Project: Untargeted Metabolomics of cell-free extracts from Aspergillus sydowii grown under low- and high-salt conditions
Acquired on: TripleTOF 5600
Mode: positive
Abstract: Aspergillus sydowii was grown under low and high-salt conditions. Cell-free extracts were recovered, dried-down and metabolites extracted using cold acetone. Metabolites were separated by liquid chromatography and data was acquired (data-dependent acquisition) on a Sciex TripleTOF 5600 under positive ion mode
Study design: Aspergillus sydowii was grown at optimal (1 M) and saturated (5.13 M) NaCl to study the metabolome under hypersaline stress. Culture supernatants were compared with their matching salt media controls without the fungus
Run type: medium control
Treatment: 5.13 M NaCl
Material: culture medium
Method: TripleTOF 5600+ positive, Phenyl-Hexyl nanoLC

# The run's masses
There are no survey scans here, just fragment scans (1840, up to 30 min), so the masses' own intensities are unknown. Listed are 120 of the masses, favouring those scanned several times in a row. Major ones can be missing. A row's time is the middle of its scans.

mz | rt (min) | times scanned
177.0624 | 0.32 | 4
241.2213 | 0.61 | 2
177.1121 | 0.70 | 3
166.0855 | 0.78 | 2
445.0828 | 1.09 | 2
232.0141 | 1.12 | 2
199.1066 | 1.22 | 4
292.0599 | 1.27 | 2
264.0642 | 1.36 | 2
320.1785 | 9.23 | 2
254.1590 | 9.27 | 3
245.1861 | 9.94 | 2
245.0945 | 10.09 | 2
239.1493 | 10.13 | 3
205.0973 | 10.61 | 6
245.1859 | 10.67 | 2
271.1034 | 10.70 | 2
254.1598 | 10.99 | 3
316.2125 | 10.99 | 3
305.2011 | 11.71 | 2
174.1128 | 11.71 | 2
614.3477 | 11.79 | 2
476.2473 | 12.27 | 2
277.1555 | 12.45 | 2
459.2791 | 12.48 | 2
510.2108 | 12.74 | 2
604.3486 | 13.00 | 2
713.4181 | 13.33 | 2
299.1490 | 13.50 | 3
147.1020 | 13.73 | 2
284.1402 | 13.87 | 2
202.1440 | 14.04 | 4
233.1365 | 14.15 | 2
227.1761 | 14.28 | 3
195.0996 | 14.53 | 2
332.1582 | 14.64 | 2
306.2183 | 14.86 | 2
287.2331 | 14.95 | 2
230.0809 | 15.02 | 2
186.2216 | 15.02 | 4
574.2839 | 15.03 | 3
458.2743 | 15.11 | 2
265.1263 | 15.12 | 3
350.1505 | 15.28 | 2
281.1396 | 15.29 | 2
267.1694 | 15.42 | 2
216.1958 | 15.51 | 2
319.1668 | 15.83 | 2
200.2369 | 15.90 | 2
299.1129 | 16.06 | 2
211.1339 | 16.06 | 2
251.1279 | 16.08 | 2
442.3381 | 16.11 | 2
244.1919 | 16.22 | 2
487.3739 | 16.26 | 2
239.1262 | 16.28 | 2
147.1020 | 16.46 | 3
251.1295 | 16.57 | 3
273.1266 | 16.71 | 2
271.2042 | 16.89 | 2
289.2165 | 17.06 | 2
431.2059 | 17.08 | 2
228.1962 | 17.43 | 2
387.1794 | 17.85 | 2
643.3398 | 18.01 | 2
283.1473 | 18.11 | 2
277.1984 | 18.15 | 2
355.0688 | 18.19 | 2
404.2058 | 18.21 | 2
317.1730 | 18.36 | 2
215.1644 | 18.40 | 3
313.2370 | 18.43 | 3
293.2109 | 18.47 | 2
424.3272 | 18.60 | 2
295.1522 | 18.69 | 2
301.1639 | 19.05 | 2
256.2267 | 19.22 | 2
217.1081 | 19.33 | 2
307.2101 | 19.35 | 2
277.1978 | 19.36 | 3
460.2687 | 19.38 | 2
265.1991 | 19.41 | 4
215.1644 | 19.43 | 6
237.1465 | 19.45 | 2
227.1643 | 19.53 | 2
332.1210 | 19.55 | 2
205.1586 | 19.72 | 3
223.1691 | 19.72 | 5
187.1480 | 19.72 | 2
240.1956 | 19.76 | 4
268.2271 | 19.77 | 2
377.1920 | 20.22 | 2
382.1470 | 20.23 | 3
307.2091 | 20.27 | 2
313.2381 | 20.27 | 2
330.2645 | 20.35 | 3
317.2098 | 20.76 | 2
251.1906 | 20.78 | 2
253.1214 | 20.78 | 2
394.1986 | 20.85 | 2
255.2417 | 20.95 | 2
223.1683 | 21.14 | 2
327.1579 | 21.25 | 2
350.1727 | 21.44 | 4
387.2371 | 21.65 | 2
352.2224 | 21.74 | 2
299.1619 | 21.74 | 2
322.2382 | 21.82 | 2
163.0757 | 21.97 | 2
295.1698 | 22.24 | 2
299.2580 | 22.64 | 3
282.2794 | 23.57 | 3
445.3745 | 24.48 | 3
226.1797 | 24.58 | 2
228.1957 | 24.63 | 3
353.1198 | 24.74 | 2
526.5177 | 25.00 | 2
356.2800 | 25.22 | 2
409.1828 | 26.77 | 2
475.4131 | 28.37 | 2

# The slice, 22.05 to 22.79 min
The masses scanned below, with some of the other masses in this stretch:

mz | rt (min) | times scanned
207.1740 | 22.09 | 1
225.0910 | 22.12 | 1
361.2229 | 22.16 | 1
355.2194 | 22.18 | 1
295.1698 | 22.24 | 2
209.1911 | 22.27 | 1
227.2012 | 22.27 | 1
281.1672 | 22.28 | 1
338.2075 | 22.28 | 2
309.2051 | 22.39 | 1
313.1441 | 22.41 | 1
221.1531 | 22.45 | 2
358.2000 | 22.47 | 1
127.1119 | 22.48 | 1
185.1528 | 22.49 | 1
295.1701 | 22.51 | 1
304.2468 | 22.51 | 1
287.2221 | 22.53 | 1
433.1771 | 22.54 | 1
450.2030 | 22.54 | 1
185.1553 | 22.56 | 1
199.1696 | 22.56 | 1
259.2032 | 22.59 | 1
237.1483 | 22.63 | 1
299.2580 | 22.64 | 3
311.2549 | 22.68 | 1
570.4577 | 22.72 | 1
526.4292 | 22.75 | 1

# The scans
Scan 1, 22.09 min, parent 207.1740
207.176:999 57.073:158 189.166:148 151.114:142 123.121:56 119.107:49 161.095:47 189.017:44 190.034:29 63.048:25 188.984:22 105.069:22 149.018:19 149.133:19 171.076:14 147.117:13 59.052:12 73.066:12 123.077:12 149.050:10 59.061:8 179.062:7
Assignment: Ion formula probably C14H23O+. This scan alone may not settle the call.

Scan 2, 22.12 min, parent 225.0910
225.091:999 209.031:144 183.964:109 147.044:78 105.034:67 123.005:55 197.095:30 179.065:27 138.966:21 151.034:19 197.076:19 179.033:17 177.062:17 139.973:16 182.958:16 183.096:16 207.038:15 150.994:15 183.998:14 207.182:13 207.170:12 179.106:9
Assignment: Precursor loses CO to 197.095, C6H6 to 147.044. Formula: undetermined. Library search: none.

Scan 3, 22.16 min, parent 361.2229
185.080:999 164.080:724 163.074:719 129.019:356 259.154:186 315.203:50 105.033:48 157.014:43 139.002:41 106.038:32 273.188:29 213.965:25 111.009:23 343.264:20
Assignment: Tentatively Tributyl citrate, CCCCOC(=O)CC(O)(CC(=O)OCCCC)C(=O)OCCCC (C18H32O7, [M+H]+).
Candidates for C18H32O7 [M+H]+, with the chance of each:
50% Tributyl citrate, CCCCOC(=O)CC(O)(CC(=O)OCCCC)C(=O)OCCCC
10% tris(2-methylpropyl) 2-hydroxypropane-1,2,3-tricarboxylate, CC(C)COC(=O)CC(O)(CC(=O)OCC(C)C)C(=O)OCC(C)C
10% dibutyl 2-(1-butylperoxyethenyl)-2-hydroxybutanedioate, C=C(OOCCCC)C(O)(CC(=O)OCCCC)C(=O)OCCCC
4% CCCCOC(=O)CC(O)(CC(=O)OCC(C)C)C(=O)OCC(C)C
3% CCCCOC(=O)CC(O)(CC(=O)OCC(C)C)C(=O)OCCCC
23% none of these
Peak formulas, by exact mass:
m/z 105.033 C7H5O+
m/z 129.019 C5H5O4+
m/z 157.014 C6H5O5+
m/z 163.074 C10H11O2+
m/z 185.080 C9H13O4+
m/z 259.154 C13H23O5+

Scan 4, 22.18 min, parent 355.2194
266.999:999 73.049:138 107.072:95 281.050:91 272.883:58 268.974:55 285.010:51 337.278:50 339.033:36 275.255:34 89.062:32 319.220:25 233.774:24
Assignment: Reads as siloxane background ion.

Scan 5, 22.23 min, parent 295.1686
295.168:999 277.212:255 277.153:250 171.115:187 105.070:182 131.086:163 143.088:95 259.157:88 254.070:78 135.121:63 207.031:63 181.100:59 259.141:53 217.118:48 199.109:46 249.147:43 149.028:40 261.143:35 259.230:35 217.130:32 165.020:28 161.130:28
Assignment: Ion formula probably C20H23O2+.

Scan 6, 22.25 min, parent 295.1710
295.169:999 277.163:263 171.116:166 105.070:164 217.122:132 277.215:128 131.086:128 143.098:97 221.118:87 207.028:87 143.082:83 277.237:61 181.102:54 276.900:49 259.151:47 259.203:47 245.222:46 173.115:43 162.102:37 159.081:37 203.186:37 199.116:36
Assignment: Ion formula probably C20H23O2+.

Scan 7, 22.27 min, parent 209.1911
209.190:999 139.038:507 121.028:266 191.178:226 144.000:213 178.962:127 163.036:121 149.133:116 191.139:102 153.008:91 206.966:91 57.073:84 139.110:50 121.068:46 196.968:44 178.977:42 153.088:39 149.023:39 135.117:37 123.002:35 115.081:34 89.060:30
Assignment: By mass alone: 149.133 C11H17+. Formula: undetermined. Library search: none.

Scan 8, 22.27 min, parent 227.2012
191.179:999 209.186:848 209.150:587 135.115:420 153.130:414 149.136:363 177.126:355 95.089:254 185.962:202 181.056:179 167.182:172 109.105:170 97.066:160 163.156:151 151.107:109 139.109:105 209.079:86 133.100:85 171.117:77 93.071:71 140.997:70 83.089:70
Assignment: Precursor loses 2 H2O to 191.179. Formula: undetermined. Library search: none.

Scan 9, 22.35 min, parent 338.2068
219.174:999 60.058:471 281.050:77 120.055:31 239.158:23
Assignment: Ranked ion formulas (unconfirmed): C17H28N3O4+ 0.39. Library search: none.

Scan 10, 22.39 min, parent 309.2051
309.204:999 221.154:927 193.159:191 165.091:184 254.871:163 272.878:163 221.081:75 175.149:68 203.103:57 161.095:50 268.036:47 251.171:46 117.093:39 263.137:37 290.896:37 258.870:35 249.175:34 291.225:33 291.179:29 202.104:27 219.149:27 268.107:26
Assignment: Ion formula probably C18H29O4+.
Peak formulas, by exact mass:
m/z 161.095 C11H13O+
m/z 165.091 C10H13O2+
m/z 175.149 C13H19+
m/z 193.159 C13H21O+
m/z 221.154 C14H21O2+
m/z 309.204 precursor

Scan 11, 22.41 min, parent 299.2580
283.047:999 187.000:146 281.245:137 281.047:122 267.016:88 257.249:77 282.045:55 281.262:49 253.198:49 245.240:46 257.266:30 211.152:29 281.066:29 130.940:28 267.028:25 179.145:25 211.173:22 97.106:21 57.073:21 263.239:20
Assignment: Ion formula probably C18H35O3+. This scan alone may not settle the call. Some main peaks are unassigned, so the spectrum may be mixed.

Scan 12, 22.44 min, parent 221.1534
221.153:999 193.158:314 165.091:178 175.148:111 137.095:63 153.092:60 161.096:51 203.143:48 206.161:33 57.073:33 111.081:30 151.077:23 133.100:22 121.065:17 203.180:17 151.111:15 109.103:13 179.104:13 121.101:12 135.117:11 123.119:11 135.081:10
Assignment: Ion formula C14H21O2+; adduct and structure open.
Peak formulas, by exact mass:
m/z 111.081 C7H11O+
m/z 121.065 C8H9O+
m/z 133.100 C10H13+
m/z 137.095 C9H13O+
m/z 151.077 C9H11O2+
m/z 151.111 C10H15O+
m/z 153.092 C9H13O2+
m/z 161.096 C11H13O+
m/z 165.091 C10H13O2+
m/z 175.148 C13H19+
m/z 193.158 C13H21O+
m/z 203.143 C14H19O+
m/z 221.153 precursor

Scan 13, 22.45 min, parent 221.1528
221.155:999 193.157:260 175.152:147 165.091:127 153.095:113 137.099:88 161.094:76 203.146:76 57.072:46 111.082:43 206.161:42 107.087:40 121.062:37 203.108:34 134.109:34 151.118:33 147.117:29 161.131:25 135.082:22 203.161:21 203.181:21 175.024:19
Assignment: Ion formula probably C14H21O2+. This scan alone may not settle the call.

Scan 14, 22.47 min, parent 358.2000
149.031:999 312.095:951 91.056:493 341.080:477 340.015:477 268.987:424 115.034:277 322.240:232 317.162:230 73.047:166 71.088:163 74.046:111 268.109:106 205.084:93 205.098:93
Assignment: Ion formula probably C21H28NO4+. This scan alone may not settle the call.

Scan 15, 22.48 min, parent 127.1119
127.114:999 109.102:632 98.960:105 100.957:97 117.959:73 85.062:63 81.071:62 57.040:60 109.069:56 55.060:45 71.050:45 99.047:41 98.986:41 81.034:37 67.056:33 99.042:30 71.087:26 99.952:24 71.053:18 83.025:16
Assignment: Precursor loses H2O to 109.102. Ranked ion formulas (unconfirmed): C8H15O+ 0.86. If right, neutral C8H14O, [M+H]+. Under C8H15O+: fragments: 109.102 C8H13+, 81.071 C6H9+, 71.050 C4H7O+, 67.056 C5H7+. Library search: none.

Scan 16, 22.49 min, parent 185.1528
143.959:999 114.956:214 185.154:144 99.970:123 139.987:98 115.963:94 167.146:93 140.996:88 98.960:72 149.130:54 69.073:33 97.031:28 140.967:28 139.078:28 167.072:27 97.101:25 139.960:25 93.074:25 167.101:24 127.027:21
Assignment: Ion formula probably C11H21O2+. This scan alone may not settle the call. Some main peaks are unassigned, so the spectrum may be mixed.

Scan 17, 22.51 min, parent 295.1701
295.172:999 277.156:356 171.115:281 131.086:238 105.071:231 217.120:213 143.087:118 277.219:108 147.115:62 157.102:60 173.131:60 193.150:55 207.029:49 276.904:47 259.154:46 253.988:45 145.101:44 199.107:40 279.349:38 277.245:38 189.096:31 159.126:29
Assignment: Ion formula probably C20H23O2+. This scan alone may not settle the call.

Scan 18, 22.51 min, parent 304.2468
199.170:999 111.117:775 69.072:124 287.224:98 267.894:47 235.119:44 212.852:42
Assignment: [M+NH4]+ of C16H30O4, probably 2,2,4-Trimethyl-1,3-pentadienol diisobutyrate, CC(C)C(=O)OCC(C)(C)C(OC(=O)C(C)C)C(C)C.
Candidates for C16H30O4 [M+NH4]+, with the chance of each:
88% 2,2,4-Trimethyl-1,3-pentadienol diisobutyrate, CC(C)C(=O)OCC(C)(C)C(OC(=O)C(C)C)C(C)C
12% none of these
Peak formulas, by exact mass:
m/z 111.117 C8H15+
m/z 199.170 C12H23O2+
m/z 287.224 C16H31O4+

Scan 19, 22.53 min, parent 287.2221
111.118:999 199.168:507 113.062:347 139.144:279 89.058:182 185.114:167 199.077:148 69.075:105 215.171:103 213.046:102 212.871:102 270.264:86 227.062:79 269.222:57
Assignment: Appears at about the same time as scan 18, and together they fit one molecule, C16H30O4, as [M+NH4]+ there and [M+H]+ here. So this ion is probably C16H31O4+.

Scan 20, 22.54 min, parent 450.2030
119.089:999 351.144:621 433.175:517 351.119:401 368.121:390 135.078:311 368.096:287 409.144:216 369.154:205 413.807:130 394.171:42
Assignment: Precursor loses NH3 to 433.175. Formula: undetermined. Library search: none.

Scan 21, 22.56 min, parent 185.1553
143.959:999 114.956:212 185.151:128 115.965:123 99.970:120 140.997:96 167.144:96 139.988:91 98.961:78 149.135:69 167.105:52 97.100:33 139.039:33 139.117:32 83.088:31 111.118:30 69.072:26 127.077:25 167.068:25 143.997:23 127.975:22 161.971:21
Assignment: C11H21O2+; most likely C11H20O2 as [M+H]+. No structure assigned. Some main peaks are unassigned, so the spectrum may be mixed.

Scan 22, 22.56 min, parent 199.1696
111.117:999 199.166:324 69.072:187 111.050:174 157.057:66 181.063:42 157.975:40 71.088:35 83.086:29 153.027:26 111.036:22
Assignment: Ion formula C12H23O2+; adduct and structure open.
Peak formulas, by exact mass:
m/z 69.072 C5H9+
m/z 111.117 C8H15+

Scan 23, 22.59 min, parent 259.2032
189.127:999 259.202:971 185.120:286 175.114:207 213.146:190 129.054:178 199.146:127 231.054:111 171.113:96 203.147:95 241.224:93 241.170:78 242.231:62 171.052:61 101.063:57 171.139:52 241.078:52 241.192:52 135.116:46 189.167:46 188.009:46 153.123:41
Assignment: Ranked ion formulas (unconfirmed): C13H27N2O3+ 0.16. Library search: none.

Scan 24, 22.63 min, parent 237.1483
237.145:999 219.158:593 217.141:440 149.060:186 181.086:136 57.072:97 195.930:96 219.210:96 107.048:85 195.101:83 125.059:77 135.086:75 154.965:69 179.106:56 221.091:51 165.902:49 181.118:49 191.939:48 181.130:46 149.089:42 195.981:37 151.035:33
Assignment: Precursor loses HF to 217.141, C3H6 to 195.101, C4H8 to 181.086. Formula: undetermined. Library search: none.

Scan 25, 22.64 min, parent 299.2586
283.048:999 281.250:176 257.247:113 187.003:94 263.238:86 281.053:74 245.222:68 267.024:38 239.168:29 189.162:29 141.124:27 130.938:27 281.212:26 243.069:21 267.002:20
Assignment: Ion formula probably C18H35O3+. Some main peaks are unassigned, so the spectrum may be mixed.

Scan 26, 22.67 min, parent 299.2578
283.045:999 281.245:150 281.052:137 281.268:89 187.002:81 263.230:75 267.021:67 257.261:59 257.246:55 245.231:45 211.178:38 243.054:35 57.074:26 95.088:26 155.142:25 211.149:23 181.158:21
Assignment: Ion formula probably C18H35O3+. This scan alone may not settle the call. Some main peaks are unassigned, so the spectrum may be mixed.

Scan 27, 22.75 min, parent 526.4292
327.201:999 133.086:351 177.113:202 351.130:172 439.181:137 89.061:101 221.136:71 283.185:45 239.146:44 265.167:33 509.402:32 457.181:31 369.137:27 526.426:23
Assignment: C27H60NO8+; most likely C27H56O8 as [M+NH4]+. No structure assigned.
Peak formulas, by exact mass:
m/z 327.201 C14H31O8+
m/z 526.426 precursor

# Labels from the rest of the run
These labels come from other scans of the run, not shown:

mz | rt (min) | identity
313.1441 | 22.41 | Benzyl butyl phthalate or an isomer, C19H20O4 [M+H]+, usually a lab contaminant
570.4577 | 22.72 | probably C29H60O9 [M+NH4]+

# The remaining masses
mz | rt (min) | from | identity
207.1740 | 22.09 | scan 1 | tentatively C14H23O+
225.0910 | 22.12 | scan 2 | no label
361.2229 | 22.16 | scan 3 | tentatively Tributyl citrate, C18H32O7 [M+H]+, usually a lab contaminant
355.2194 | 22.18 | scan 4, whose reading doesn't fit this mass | no label
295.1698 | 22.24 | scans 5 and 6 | tentatively C20H23O2+
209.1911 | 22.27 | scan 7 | no label
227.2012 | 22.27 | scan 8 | no label
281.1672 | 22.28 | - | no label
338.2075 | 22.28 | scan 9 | no label
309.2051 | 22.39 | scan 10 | tentatively C18H29O4+
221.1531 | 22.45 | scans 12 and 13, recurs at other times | C14H21O2+ (perhaps background, or a peak's tail)
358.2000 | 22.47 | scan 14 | tentatively C21H28NO4+
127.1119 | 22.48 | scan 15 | no label
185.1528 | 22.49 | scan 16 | tentatively C11H21O2+ (the spectrum may be mixed)
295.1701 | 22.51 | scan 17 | tentatively C20H23O2+
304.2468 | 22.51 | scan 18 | likely 2,2,4-Trimethyl-1,3-pentadienol diisobutyrate, C16H30O4 [M+NH4]+, usually a lab contaminant
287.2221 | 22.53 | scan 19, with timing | probably [M+H]+ of the molecule that gives 304.2468 (C16H30O4), usually a lab contaminant
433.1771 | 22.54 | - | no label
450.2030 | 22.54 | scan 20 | no label
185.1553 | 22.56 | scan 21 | probably C11H20O2 [M+H]+ (the spectrum may be mixed)
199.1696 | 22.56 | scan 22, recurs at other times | C12H23O2+ (perhaps background, or a peak's tail)
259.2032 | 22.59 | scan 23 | no label
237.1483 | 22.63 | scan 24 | no label
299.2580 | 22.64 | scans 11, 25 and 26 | tentatively C18H35O3+ (the spectrum may be mixed)
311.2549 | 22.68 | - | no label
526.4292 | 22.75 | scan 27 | probably C27H56O8 [M+NH4]+

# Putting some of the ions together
- At 22.51 min, 2 masses probably come from one molecule, likely 2,2,4-Trimethyl-1,3-pentadienol diisobutyrate (C16H30O4), usually a lab contaminant: 304.2468 [M+NH4]+ and 287.2221 [M+H]+.